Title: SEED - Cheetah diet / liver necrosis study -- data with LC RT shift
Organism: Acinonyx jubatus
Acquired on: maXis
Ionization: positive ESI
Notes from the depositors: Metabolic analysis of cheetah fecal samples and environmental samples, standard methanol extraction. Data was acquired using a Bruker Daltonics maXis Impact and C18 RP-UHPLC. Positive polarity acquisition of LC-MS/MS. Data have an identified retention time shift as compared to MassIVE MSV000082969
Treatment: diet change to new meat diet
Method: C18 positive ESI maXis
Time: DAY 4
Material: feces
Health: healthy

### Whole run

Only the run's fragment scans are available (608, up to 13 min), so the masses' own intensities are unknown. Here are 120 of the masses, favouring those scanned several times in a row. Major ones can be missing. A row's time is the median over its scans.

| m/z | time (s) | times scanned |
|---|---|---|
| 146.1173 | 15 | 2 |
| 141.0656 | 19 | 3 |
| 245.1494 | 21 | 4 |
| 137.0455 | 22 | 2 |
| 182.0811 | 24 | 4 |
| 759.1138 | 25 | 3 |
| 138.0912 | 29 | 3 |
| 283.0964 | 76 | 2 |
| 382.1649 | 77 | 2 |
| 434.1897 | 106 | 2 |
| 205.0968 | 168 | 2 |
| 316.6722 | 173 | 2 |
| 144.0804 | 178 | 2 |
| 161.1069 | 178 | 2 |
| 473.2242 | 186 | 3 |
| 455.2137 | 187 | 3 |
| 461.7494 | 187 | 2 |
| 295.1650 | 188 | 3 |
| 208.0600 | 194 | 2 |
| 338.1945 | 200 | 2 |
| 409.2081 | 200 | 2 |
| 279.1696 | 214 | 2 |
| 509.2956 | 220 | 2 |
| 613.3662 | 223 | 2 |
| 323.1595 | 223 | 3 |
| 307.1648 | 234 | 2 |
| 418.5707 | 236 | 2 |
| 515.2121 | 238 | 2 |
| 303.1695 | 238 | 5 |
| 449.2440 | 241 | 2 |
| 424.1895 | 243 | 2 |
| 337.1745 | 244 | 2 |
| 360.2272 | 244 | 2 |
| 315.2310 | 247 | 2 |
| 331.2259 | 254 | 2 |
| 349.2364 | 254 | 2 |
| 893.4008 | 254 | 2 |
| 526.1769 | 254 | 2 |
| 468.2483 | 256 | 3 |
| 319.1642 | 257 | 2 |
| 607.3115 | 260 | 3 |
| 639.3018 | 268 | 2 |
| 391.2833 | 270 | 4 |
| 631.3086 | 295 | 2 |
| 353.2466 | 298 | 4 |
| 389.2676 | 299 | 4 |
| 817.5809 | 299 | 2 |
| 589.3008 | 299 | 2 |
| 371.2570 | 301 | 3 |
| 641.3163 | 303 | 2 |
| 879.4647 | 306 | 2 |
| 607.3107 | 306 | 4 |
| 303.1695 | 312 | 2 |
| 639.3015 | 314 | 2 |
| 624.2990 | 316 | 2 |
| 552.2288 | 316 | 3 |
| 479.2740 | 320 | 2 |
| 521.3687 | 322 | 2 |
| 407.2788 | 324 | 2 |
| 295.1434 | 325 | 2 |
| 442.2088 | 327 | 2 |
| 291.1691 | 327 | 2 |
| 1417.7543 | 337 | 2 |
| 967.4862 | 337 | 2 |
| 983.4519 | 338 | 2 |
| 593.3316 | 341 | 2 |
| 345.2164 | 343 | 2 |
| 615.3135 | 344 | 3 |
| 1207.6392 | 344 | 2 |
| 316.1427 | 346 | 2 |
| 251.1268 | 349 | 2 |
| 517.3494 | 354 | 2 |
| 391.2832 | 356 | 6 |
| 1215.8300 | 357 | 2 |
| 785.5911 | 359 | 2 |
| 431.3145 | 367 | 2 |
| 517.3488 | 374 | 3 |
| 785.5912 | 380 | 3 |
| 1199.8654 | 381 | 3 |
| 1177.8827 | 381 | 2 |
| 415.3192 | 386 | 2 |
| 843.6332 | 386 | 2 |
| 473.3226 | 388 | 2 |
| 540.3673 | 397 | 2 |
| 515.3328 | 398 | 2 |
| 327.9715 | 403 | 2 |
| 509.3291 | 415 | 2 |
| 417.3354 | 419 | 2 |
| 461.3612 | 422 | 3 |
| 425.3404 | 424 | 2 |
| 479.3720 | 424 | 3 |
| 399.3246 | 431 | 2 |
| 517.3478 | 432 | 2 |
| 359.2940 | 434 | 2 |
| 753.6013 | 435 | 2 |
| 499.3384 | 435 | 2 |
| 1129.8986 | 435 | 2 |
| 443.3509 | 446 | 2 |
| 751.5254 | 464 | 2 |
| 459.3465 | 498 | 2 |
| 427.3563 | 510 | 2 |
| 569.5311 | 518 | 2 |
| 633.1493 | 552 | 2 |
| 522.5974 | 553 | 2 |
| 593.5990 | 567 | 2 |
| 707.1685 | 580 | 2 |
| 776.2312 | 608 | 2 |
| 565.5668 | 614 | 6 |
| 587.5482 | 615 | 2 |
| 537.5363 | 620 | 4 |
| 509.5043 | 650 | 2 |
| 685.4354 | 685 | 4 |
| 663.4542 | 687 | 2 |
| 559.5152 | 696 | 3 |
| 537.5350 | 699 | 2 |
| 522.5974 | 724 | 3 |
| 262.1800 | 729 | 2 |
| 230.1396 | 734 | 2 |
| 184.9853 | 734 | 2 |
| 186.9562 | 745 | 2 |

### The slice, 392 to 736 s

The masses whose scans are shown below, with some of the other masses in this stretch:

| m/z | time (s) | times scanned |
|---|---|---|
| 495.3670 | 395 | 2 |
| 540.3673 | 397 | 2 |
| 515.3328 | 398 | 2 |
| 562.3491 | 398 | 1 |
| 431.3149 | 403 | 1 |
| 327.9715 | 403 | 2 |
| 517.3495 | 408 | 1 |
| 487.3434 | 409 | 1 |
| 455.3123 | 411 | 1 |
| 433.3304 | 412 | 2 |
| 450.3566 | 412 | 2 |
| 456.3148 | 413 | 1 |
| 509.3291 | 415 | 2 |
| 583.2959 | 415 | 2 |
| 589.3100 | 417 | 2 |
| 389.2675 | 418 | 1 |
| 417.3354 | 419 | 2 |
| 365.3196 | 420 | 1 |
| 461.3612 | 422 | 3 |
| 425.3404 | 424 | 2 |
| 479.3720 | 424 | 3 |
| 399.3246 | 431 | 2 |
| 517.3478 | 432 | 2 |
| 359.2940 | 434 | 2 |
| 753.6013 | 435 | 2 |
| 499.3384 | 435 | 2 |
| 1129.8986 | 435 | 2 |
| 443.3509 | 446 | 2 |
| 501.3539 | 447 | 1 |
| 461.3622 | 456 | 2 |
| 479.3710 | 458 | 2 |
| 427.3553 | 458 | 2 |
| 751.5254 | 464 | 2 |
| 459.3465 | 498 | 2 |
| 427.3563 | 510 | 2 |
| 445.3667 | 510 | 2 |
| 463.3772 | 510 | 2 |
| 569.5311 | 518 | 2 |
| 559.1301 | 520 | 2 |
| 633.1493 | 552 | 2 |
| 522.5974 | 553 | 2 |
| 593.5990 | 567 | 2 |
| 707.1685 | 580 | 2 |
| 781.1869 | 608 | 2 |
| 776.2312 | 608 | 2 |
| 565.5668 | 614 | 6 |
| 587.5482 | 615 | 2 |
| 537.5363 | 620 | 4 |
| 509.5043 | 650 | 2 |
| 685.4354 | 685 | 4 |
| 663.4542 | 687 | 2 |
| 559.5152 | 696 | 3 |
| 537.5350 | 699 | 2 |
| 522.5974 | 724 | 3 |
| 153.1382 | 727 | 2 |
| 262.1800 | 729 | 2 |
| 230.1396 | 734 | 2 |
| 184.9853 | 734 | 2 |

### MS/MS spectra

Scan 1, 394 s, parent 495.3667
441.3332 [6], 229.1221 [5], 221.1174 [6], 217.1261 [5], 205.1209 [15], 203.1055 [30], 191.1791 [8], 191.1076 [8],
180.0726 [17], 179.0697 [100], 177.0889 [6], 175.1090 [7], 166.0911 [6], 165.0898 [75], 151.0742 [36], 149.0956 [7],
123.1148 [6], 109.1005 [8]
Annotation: Likely formula C29H50O6 ([M+H]+, ion C29H51O6+). Class: Prenol lipids.
Fragment ions:
109.1005 C8H13+
149.0956 C10H13O+
151.0742 C9H11O2+
165.0898 C10H13O2+
179.0697 C10H11O3+
191.1791 C14H23+
203.1055 C13H15O2+
205.1209 C13H17O2+
221.1174 C13H17O3+
229.1221 C15H17O2+
441.3332 C29H45O3+ loss of 3 H2O

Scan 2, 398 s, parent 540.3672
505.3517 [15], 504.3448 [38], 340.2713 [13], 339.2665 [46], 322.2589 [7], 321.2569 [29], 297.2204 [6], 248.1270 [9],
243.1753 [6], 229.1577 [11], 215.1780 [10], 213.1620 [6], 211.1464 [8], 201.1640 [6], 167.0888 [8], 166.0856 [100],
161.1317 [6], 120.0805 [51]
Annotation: Level 2: Phe-DCA | C33H49NO5 | [M+H]+ | CC(CCC(=O)NC(Cc1ccccc1)C(=O)O)C1CCC2C3CCC4CC(O)CCC4(C)C3CC(O)C12C Alternative with the same formula: Phenylalanine conjugated chenodeoxycholic acid (CC(CCC(=O)NC(Cc1ccccc1)C(=O)O)C1CCC2C3C(O)CC4CC(O)CCC4(C)C3CCC12C).
Fragment ions:
120.0805 C8H10N+
161.1317 C12H17+
166.0856 C9H12NO2+
201.1640 C15H21+
211.1464 C16H19+
215.1780 C16H23+
229.1577 C16H21O+
248.1270 C14H18NO3+
297.2204 C21H29O+
321.2569 C24H33+
339.2665 C24H35O+
504.3448 C33H46NO3+ loss of 2 H2O
505.3517 C33H47NO3+•

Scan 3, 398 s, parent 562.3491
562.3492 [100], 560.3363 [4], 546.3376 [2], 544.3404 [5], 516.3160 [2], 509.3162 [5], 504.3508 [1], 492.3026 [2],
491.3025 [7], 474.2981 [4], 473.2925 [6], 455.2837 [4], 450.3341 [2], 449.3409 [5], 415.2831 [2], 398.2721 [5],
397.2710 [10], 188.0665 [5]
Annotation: Elutes with scan 2, and together they fit one molecule, C33H49NO5, as [M+H]+ there and [M+Na]+ here. Likely Phe-DCA, CC(CCC(=O)NC(Cc1ccccc1)C(=O)O)C1CCC2C3CCC4CC(O)CCC4(C)C3CC(O)C12C or a close isomer (C33H49NO5, [M+Na]+).

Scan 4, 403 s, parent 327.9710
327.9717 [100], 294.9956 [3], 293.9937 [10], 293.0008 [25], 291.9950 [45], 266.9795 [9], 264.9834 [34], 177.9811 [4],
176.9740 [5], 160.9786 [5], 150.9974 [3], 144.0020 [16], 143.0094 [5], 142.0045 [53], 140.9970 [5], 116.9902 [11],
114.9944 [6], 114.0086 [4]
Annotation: Likely formula C9H5Cl2F6NO ([M+H]+, ion C9H6Cl2F6NO+).
Fragment ions:
114.9944 C5H4ClO+
142.0045 C6H5ClNO+ loss of C3HClF6
144.0020 C3H5ClF2NO+ loss of C6HClF4
177.9811 C6H6Cl2NO+ loss of C3F6
264.9834 C8H4ClF6O+ loss of CH2ClN
291.9950 C9H5ClF6NO+ loss of HCl
327.9717 C9H6Cl2F6NO+ precursor
Possible structures for C9H5Cl2F6NO [M+H]+ (probability):
2,5-dichloro-4-(1,1,2,3,3,3-hexafluoropropoxy)aniline, Nc1cc(Cl)c(OC(F)(F)C(F)C(F)(F)F)cc1Cl, p=48%
Nc1c(Cl)cc(OC(F)(F)C(F)C(F)(F)F)cc1Cl (in silico), p=3%
none of these, p=49%

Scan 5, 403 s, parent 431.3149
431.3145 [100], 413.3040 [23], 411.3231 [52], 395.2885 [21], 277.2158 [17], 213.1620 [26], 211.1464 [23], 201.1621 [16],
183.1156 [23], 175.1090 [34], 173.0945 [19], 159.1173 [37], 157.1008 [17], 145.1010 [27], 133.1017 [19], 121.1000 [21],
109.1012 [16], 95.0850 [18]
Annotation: Ion formula C27H43O4+; adduct and structure open.

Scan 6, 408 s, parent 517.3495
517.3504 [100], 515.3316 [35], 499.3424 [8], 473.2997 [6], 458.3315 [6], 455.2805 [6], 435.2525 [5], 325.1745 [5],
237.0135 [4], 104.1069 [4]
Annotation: Tentative composition C29H50NaO6+. A better scan would help confirm this.

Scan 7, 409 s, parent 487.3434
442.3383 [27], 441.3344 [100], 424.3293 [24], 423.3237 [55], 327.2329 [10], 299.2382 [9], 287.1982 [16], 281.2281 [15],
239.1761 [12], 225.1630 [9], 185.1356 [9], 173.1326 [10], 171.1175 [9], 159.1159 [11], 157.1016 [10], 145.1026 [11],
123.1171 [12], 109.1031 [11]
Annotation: Small ions: 173.1326 C13H17+, 159.1159 C12H15+, 123.1171 C9H15+. No formula scored well. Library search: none.

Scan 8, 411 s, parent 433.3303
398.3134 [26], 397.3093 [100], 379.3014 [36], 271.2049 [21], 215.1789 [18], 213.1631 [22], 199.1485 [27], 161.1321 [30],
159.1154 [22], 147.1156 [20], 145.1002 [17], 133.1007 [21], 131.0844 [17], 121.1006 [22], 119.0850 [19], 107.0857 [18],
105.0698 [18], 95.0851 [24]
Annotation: Ion formula C27H45O4+; adduct and structure open. Class: Steroids and steroid derivatives.
Fragment ions:
95.0851 C7H11+
105.0698 C8H9+
107.0857 C8H11+
119.0850 C9H11+
121.1006 C9H13+
131.0844 C10H11+
133.1007 C10H13+
145.1002 C11H13+
147.1156 C11H15+
159.1154 C12H15+
161.1321 C12H17+
213.1631 C16H21+
215.1789 C16H23+
271.2049 C19H27O+ loss of C8H18O3
397.3093 C27H41O2+ loss of 2 H2O

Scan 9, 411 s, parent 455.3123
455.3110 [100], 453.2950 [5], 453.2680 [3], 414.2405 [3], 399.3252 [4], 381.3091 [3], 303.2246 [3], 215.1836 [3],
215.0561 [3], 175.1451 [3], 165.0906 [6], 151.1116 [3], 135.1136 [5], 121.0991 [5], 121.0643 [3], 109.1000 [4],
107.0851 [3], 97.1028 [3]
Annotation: Likely formula C27H44O4 ([M+Na]+, ion C27H44NaO4+). Class: Steroids and steroid derivatives.
Fragment ions:
107.0851 C8H11+
109.1000 C8H13+
121.0643 C8H9O+
151.1116 C10H15O+
165.0906 C10H13O2+
455.3110 C27H44NaO4+ precursor
Possible structures for C27H44O4 [M+Na]+ (probability):
Calcitetrol, C=C1C(=CC=C2CCCC3(C)C2CCC3C(C)CCC(O)C(C)(C)O)CC(O)CC1O, p=32%
1-alpha-25,26-dihydroxy-vitamin D3, C=C1C(=CC=C2CCCC3(C)C2CCC3C(C)CCCC(C)(O)CO)CC(O)CC1O, p=7%
none of these, p=61%

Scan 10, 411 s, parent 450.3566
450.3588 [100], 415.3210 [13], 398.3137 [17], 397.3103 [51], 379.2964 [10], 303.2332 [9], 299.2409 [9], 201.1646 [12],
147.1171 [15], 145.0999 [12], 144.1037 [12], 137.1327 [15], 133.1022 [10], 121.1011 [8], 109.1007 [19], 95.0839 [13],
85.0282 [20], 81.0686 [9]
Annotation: Appears at about the same time as scan 9, and the two masses fit one molecule, C27H44O4, as [M+Na]+ there and [M+NH4]+ here. That would make the ion C27H48NO4+.
Fragment ions:
81.0686 C6H9+
85.0282 C4H5O2+
109.1007 C8H13+
121.1011 C9H13+
137.1327 C10H17+
145.0999 C11H13+
147.1171 C11H15+
379.2964 C27H39O+
397.3103 C27H41O2+ loss of 2 H2O + NH3
415.3210 C27H43O3+ loss of H2O + NH3
450.3588 C27H48NO4+ precursor
Possible structures for C27H44O4 [M+NH4]+ (probability):
Calcitetrol, C=C1C(=CC=C2CCCC3(C)C2CCC3C(C)CCC(O)C(C)(C)O)CC(O)CC1O, p=47%
3beta,7alpha-Dihydroxy-5-cholestenoate, CC(CCCC(C)C1CCC2C3C(O)C=C4CC(O)CCC4(C)C3CCC12C)C(=O)O, p=8%
1-alpha-25,26-dihydroxy-vitamin D3, C=C1C(=CC=C2CCCC3(C)C2CCC3C(C)CCCC(C)(O)CO)CC(O)CC1O, p=4%
none of these, p=41%

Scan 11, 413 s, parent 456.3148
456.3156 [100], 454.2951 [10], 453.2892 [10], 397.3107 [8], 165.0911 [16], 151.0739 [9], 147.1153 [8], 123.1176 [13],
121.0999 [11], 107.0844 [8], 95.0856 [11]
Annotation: Tentative composition C27H44NaO4+. What was isolated is the M+1 isotope of that ion.

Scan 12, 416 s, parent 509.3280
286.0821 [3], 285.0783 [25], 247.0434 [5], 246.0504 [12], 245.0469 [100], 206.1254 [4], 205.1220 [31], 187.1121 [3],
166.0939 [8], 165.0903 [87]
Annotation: Likely formula C29H48O5S ([M+H]+, ion C29H49O5S+).
Fragment ions:
165.0903 C10H13O2+
205.1220 C13H17O2+
245.0469 C10H13O5S+
285.0783 C13H17O5S+
Possible structures for C29H48O5S [M+H]+ (probability):
Cc1c(C)c2c(c(C)c1OS(=O)(=O)O)CCC(C)(C=CCC(C)CCCC(C)CCCC(C)C)O2 (in silico), p=10%
none of these, p=90%

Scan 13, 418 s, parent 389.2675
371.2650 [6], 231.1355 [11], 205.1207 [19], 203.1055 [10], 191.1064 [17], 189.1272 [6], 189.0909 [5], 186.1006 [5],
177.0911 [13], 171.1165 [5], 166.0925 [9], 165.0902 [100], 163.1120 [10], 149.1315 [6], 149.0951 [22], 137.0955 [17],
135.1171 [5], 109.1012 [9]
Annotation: Likely formula C24H36O4 ([M+H]+, ion C24H37O4+).
Fragment ions:
109.1012 C8H13+
135.1171 C10H15+
137.0955 C9H13O+
149.0951 C10H13O+
149.1315 C11H17+
163.1120 C11H15O+
165.0902 C10H13O2+
171.1165 C13H15+
177.0911 C11H13O2+
189.0909 C12H13O2+
189.1272 C13H17O+
191.1064 C12H15O2+ loss of C12H22O2
203.1055 C13H15O2+ loss of C11H22O2
205.1207 C13H17O2+ loss of C11H20O2
Possible structures for C24H36O4 [M+H]+ (probability):
CC(=CCCC(C)CCCC1(C)CCc2c(C)c(O)c(C)c(C)c2O1)C(=O)O (in silico), p=15%
CCCCCCCC=CC1(C)CCc2c(C)c(OCC(=O)O)c(C)c(C)c2O1, p=9%
none of these, p=76%

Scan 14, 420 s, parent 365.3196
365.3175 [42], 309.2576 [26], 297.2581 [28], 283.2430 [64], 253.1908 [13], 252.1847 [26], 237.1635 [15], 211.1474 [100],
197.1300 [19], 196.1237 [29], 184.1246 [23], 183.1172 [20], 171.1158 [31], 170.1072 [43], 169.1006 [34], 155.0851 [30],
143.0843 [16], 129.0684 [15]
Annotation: Tentative composition C27H41+.
Fragment ions:
143.0843 C11H11+
155.0851 C12H11+
169.1006 C13H13+ loss of C14H28
171.1158 C13H15+ loss of C14H26
184.1246 C14H16+•
196.1237 C15H16+•
211.1474 C16H19+ loss of C11H22
237.1635 C18H21+ loss of C9H20
309.2576 C23H33+ loss of C4H8
365.3175 C27H41+ precursor
Possible structures (probability):
Cc1cc2c(c3c1C(C(C)CCCC(C)C)CC3)CCC1CC(O)CCC21C as [M+H-H2O]+, p=9%
Cc1c2c(cc3c1CCC1(C)C3CCC1C(C)CCCC(C)C)C=CCC2 as [M+H]+, p=5%
none of these, p=86%

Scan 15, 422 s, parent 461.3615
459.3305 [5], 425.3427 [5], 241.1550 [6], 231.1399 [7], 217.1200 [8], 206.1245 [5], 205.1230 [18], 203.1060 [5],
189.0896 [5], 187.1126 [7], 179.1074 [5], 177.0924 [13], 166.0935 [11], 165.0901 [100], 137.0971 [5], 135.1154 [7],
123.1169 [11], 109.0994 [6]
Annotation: Likely formula C29H48O4 ([M+H]+, ion C29H49O4+). Class: Prenol lipids.
Fragment ions:
123.1169 C9H15+
135.1154 C10H15+
165.0901 C10H13O2+
189.0896 C12H13O2+
203.1060 C13H15O2+

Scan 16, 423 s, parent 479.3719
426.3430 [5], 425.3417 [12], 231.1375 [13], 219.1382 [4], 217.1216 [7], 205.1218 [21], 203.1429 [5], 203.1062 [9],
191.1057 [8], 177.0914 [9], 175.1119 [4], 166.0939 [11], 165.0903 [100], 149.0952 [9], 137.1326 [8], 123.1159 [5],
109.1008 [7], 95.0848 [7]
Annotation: Likely formula C29H50O5 ([M+H]+, ion C29H51O5+). Class: Prenol lipids.
Fragment ions:
95.0848 C7H11+
109.1008 C8H13+
123.1159 C9H15+
137.1326 C10H17+
149.0952 C10H13O+
165.0903 C10H13O2+
191.1057 C12H15O2+
203.1062 C13H15O2+
203.1429 C14H19O+
205.1218 C13H17O2+
217.1216 C14H17O2+
231.1375 C15H19O2+
425.3417 C29H45O2+ loss of 3 H2O
Possible structures for C29H50O5 [M+H]+ (probability):
Cc1c(C)c2c(c(C)c1O)CCC(C)(CCCC(C)CCCC(C)(O)CCC(O)C(C)(C)O)O2, p=29%
Cc1c(C)c2c(c(C)c1O)CCC(C)(CCCC(CO)CCCC(CO)CCCC(C)CO)O2, p=9%
CCC(O)C(O)CCC(C)(O)CCCC(C)CCCC1(C)CCc2c(C)c(O)c(C)c(C)c2O1, p=8%
none of these, p=54%

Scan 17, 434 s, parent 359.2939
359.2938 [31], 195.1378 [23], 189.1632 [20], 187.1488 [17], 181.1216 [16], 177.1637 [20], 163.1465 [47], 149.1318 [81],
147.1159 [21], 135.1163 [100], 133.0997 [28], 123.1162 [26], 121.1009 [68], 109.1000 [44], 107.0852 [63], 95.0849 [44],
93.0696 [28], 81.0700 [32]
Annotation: [M+H-H2O]+ of C24H40O3; best candidate, uncertain: Lithocholic acid, CC(CCC(=O)O)C1CCC2C3CCC4CC(O)CCC4(C)C3CCC12C. Class: Steroids and steroid derivatives.
Fragment ions:
81.0700 C6H9+
93.0696 C7H9+
95.0849 C7H11+
107.0852 C8H11+
109.1000 C8H13+
121.1009 C9H13+
123.1162 C9H15+
133.0997 C10H13+
135.1163 C10H15+
147.1159 C11H15+
149.1318 C11H17+
177.1637 C13H21+ loss of C11H18O2
181.1216 C11H17O2+ loss of C13H22
189.1632 C14H21+ loss of C10H18O2
195.1378 C12H19O2+ loss of C12H20
359.2938 C24H39O2+ precursor
Possible structures for C24H40O3 [M+H-H2O]+ (probability):
Lithocholic acid, CC(CCC(=O)O)C1CCC2C3CCC4CC(O)CCC4(C)C3CCC12C, p=60%
CC(CCC(=O)O)C1CCC2C3CCC4CCCC(O)C4(C)C3CCC12C, p=4%
7alpha-Hydroxy-5beta-cholan-24-oic Acid, CC(CCC(=O)O)C1CCC2C3C(O)CC4CCCCC4(C)C3CCC12C, p=3%
none of these, p=33%

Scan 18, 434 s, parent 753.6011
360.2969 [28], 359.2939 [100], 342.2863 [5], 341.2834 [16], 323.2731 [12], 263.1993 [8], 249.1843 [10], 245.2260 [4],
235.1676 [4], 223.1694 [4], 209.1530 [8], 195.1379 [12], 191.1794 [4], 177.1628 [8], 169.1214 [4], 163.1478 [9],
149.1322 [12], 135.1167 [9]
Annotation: Comes out with scan 17, and the two masses fit one molecule, C24H40O3, as [M+H-H2O]+ there and [2M+H]+ here. That would make the ion C48H81O6+.
Fragment ions:
135.1167 C10H15+
149.1322 C11H17+
163.1478 C12H19+
169.1214 C10H17O2+
177.1628 C13H21+
191.1794 C14H23+
195.1379 C12H19O2+
209.1530 C13H21O2+
223.1694 C14H23O2+
235.1676 C15H23O2+
245.2260 C18H29+
249.1843 C16H25O2+
263.1993 C17H27O2+
323.2731 C24H35+
341.2834 C24H37O+
359.2939 C24H39O2+

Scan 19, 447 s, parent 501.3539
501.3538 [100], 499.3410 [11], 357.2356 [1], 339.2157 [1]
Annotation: Tentative composition C31H49O5+. A better scan would help confirm this.

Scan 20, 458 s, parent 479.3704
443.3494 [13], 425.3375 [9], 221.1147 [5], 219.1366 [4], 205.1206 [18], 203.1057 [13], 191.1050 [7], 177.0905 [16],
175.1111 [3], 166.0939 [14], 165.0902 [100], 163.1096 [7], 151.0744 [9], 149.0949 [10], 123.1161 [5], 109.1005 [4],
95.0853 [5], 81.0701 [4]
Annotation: Likely formula C29H50O5 ([M+H]+, ion C29H51O5+). Class: Prenol lipids.
Fragment ions:
95.0853 C7H11+
109.1005 C8H13+
123.1161 C9H15+
149.0949 C10H13O+
151.0744 C9H11O2+
165.0902 C10H13O2+
177.0905 C11H13O2+
203.1057 C13H15O2+
219.1366 C14H19O2+
443.3494 C29H47O3+ loss of 2 H2O
Possible structures for C29H50O5 [M+H]+ (probability):
Cc1c(C)c2c(c(C)c1O)CCC(C)(CCCC(C)CCCC(C)(O)CCC(O)C(C)(C)O)O2, p=29%
Cc1c(C)c2c(c(C)c1O)CCC(C)(CCCC(CO)CCCC(CO)CCCC(C)CO)O2, p=9%
CCC(O)C(O)CCC(C)(O)CCCC(C)CCCC1(C)CCc2c(C)c(O)c(C)c(C)c2O1, p=8%
none of these, p=54%

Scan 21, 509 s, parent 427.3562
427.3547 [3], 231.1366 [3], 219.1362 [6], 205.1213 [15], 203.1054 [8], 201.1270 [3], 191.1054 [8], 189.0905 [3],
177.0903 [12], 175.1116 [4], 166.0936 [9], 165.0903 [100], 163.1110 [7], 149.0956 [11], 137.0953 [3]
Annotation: Ion formula C29H47O2+; adduct and structure open. Class: Prenol lipids.
Fragment ions:
149.0956 C10H13O+
163.1110 C11H15O+
165.0903 C10H13O2+
175.1116 C12H15O+
177.0903 C11H13O2+
191.1054 C12H15O2+
203.1054 C13H15O2+
205.1213 C13H17O2+
219.1362 C14H19O2+
427.3547 C29H47O2+ precursor
Possible structures for C29H46O2 [M+H]+ (probability):
CC(C)=CCCC(C)=CCCC(C)CCCC1(C)CCc2c(C)c(O)c(C)c(C)c2O1, p=48%
none of these, p=52%

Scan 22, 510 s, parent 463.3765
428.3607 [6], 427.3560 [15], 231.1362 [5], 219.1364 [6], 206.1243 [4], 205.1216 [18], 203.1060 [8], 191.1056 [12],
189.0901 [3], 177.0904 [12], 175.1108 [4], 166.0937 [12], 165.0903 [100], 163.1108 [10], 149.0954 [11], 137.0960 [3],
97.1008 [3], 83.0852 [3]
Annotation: Likely formula C29H50O4 ([M+H]+, ion C29H51O4+). Class: Prenol lipids.
Fragment ions:
149.0954 C10H13O+
163.1108 C11H15O+
165.0903 C10H13O2+
175.1108 C12H15O+
177.0904 C11H13O2+
191.1056 C12H15O2+
203.1060 C13H15O2+
205.1216 C13H17O2+
219.1364 C14H19O2+
231.1362 C15H19O2+
427.3560 C29H47O2+ loss of 2 H2O
Possible structures for C29H50O4 [M+H]+ (probability):
Cc1c(C)c2c(c(C)c1O)CCC(C)(CCCC(C)CCCC(C)(O)CCCC(C)(C)O)O2, p=22%
Cc1c(C)c2c(c(C)c1O)CCC(C)(CCCC(C)CC(O)CC(C)CCCC(C)(C)O)O2, p=5%
CC1=C(C)C(=O)C(CCC(C)(O)CCCC(C)CCCC(C)CCCC(C)CO)=C(C)C1=O, p=4%
none of these, p=69%

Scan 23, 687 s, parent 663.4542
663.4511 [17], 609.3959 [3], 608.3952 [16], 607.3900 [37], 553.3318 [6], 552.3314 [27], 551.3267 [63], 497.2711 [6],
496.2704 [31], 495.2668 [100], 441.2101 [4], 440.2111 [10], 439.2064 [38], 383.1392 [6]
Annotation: [M+H]+, C42H63O4P, CC(C)(C)c1ccc(OP(=O)(Oc2ccc(C(C)(C)C)cc2C(C)(C)C)Oc2ccc(C(C)(C)C)cc2C(C)(C)C)c(C(C)(C)C)c1, Tris(2,4-di-tert-butylphenyl)phosphate [level 2]. (Organic phosphoric acids and derivatives).
Fragment ions:
383.1392 C22H24O4P+
551.3267 C34H48O4P+ loss of C8H16
607.3900 C38H56O4P+ loss of C4H8
663.4511 C42H64O4P+ precursor

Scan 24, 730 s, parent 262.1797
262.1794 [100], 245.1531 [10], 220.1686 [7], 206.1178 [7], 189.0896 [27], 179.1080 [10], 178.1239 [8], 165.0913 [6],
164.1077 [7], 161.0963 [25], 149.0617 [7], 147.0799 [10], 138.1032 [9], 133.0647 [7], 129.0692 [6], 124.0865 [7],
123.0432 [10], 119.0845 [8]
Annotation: Ion formula C16H24NO2+; adduct and structure open.
Fragment ions:
119.0845 C9H11+ loss of C7H13NO2
123.0432 C7H7O2+ loss of C9H17N
129.0692 C10H9+ loss of C6H15NO2
133.0647 C9H9O+ loss of C7H15NO
147.0799 C10H11O+ loss of C6H13NO
161.0963 C11H13O+ loss of C5H11NO
165.0913 C10H13O2+ loss of C6H11N
189.0896 C12H13O2+ loss of C4H11N
206.1178 C12H16NO2+ loss of C4H8
220.1686 C14H22NO+ loss of C2H2O
245.1531 C16H21O2+ loss of NH3
262.1794 C16H24NO2+ precursor

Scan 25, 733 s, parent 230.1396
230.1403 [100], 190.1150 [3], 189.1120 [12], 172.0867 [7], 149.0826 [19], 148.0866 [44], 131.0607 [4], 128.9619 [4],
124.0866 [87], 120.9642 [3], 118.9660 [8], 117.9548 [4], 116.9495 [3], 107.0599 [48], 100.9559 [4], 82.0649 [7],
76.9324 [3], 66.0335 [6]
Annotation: Ion formula C12H16N5+; adduct and structure open. Class: Diazines.
Fragment ions:
66.0335 C4H4N+ loss of C8H12N4
82.0649 C5H8N+ loss of C7H8N4
107.0599 C6H7N2+ loss of C6H9N3
124.0866 C6H10N3+ loss of C6H6N2
131.0607 C8H7N2+ loss of C4H9N3
148.0866 C8H10N3+ loss of C4H6N2
149.0826 C7H9N4+ loss of C5H7N
172.0867 C10H10N3+ loss of C2H6N2
189.1120 C10H13N4+ loss of C2H3N
230.1403 C12H16N5+ precursor

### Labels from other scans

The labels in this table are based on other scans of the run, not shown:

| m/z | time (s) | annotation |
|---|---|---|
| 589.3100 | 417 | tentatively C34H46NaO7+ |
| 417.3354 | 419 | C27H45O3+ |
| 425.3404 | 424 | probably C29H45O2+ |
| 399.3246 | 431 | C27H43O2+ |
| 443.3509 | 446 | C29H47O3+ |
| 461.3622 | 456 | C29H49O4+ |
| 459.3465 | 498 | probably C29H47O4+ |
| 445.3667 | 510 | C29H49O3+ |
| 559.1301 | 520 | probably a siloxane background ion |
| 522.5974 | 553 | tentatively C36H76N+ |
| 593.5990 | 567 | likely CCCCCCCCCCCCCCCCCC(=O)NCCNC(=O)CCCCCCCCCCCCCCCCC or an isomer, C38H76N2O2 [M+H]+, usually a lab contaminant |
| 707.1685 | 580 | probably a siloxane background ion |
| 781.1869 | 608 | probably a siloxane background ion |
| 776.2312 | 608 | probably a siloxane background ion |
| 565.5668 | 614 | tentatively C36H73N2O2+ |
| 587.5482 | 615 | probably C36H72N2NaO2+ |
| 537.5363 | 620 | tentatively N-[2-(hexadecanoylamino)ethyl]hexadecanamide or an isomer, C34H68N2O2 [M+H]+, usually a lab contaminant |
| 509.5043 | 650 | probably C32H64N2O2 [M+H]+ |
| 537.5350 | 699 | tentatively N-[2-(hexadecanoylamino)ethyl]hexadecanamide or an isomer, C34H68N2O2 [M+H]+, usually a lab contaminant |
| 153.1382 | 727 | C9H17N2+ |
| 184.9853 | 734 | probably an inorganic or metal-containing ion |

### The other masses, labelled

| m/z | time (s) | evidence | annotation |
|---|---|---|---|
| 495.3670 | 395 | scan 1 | probably C29H50O6 [M+H]+ |
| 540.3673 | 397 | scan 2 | putatively Phe-DCA or an isomer, C33H49NO5 [M+H]+ |
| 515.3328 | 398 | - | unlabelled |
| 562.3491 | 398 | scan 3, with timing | probably [M+Na]+ of the molecule that gives 540.3673 (putatively Phe-DCA or an isomer) |
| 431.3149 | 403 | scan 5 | probably C27H43O4+ |
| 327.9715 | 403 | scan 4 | probably C9H5Cl2F6NO [M+H]+ |
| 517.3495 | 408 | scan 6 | tentatively C29H50NaO6+ |
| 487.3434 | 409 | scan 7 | unlabelled |
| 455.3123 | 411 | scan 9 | probably C27H44O4 [M+Na]+ |
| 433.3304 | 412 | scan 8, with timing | probably [M+H]+ of the molecule that gives 455.3123 (C27H44O4) |
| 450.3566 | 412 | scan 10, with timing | probably [M+NH4]+ of the molecule that gives 455.3123 (C27H44O4) |
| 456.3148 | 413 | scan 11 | perhaps an isotope peak of C27H44NaO4+ |
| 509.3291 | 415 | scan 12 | probably C29H48O5S [M+H]+ |
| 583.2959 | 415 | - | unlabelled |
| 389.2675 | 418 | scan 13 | probably C24H36O4 [M+H]+ |
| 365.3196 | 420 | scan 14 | tentatively C27H41+ |
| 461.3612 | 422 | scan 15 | probably C29H48O4 [M+H]+ |
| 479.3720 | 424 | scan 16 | probably C29H50O5 [M+H]+ |
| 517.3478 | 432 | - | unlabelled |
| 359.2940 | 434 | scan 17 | tentatively Lithocholic acid, C24H40O3 [M+H-H2O]+ |
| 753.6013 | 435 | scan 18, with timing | probably [2M+H]+ of the molecule that gives 359.2940 (tentatively Lithocholic acid) |
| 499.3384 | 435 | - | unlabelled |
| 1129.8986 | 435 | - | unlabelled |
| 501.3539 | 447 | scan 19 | tentatively C31H49O5+ |
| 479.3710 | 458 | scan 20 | probably C29H50O5 [M+H]+ |
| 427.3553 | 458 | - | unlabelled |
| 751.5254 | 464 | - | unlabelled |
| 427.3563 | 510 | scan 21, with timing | probably [M+H-2H2O]+ of the molecule that gives 463.3772 (C29H50O4) |
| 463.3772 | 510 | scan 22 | probably C29H50O4 [M+H]+ |
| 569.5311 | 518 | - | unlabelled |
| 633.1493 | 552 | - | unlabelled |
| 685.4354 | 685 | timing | probably [M+Na]+ of the molecule that gives 663.4542 (putatively Tris(2,4-di-tert-butylphenyl)phosphate), usually a lab contaminant |
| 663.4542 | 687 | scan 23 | putatively Tris(2,4-di-tert-butylphenyl)phosphate, C42H63O4P [M+H]+, usually a lab contaminant |
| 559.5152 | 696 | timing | probably [M+Na]+ of the molecule that gives 537.5350 (tentatively N-[2-(hexadecanoylamino)ethyl]hexadecanamide or an isomer), usually a lab contaminant |
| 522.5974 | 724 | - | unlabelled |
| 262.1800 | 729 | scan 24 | C16H24NO2+ |
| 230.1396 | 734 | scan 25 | C12H16N5+ |

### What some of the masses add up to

- At 397 s, 2 masses probably come from one molecule, putatively Phe-DCA or an isomer (C33H49NO5): 540.3673 [M+H]+ and 562.3491 [M+Na]+.
- At 411 s, 3 masses probably come from one molecule, C27H44O4: 455.3123 [M+Na]+, 433.3304 [M+H]+ and 450.3566 [M+NH4]+.
- At 434 s, 2 masses probably come from one molecule, tentatively Lithocholic acid (C24H40O3): 359.2940 [M+H-H2O]+ and 753.6013 [2M+H]+.
- At 510 s, 2 masses probably come from one molecule, C29H50O4: 463.3772 [M+H]+ and 427.3563 [M+H-2H2O]+.
- At 687 s, 2 masses probably come from one molecule, putatively Tris(2,4-di-tert-butylphenyl)phosphate (C42H63O4P), usually a lab contaminant: 663.4542 [M+H]+ and 685.4354 [M+Na]+.
- At 699 s, 2 masses probably come from one molecule, tentatively N-[2-(hexadecanoylamino)ethyl]hexadecanamide or an isomer (C34H68N2O2), usually a lab contaminant: 537.5350 [M+H]+ and 559.5152 [M+Na]+.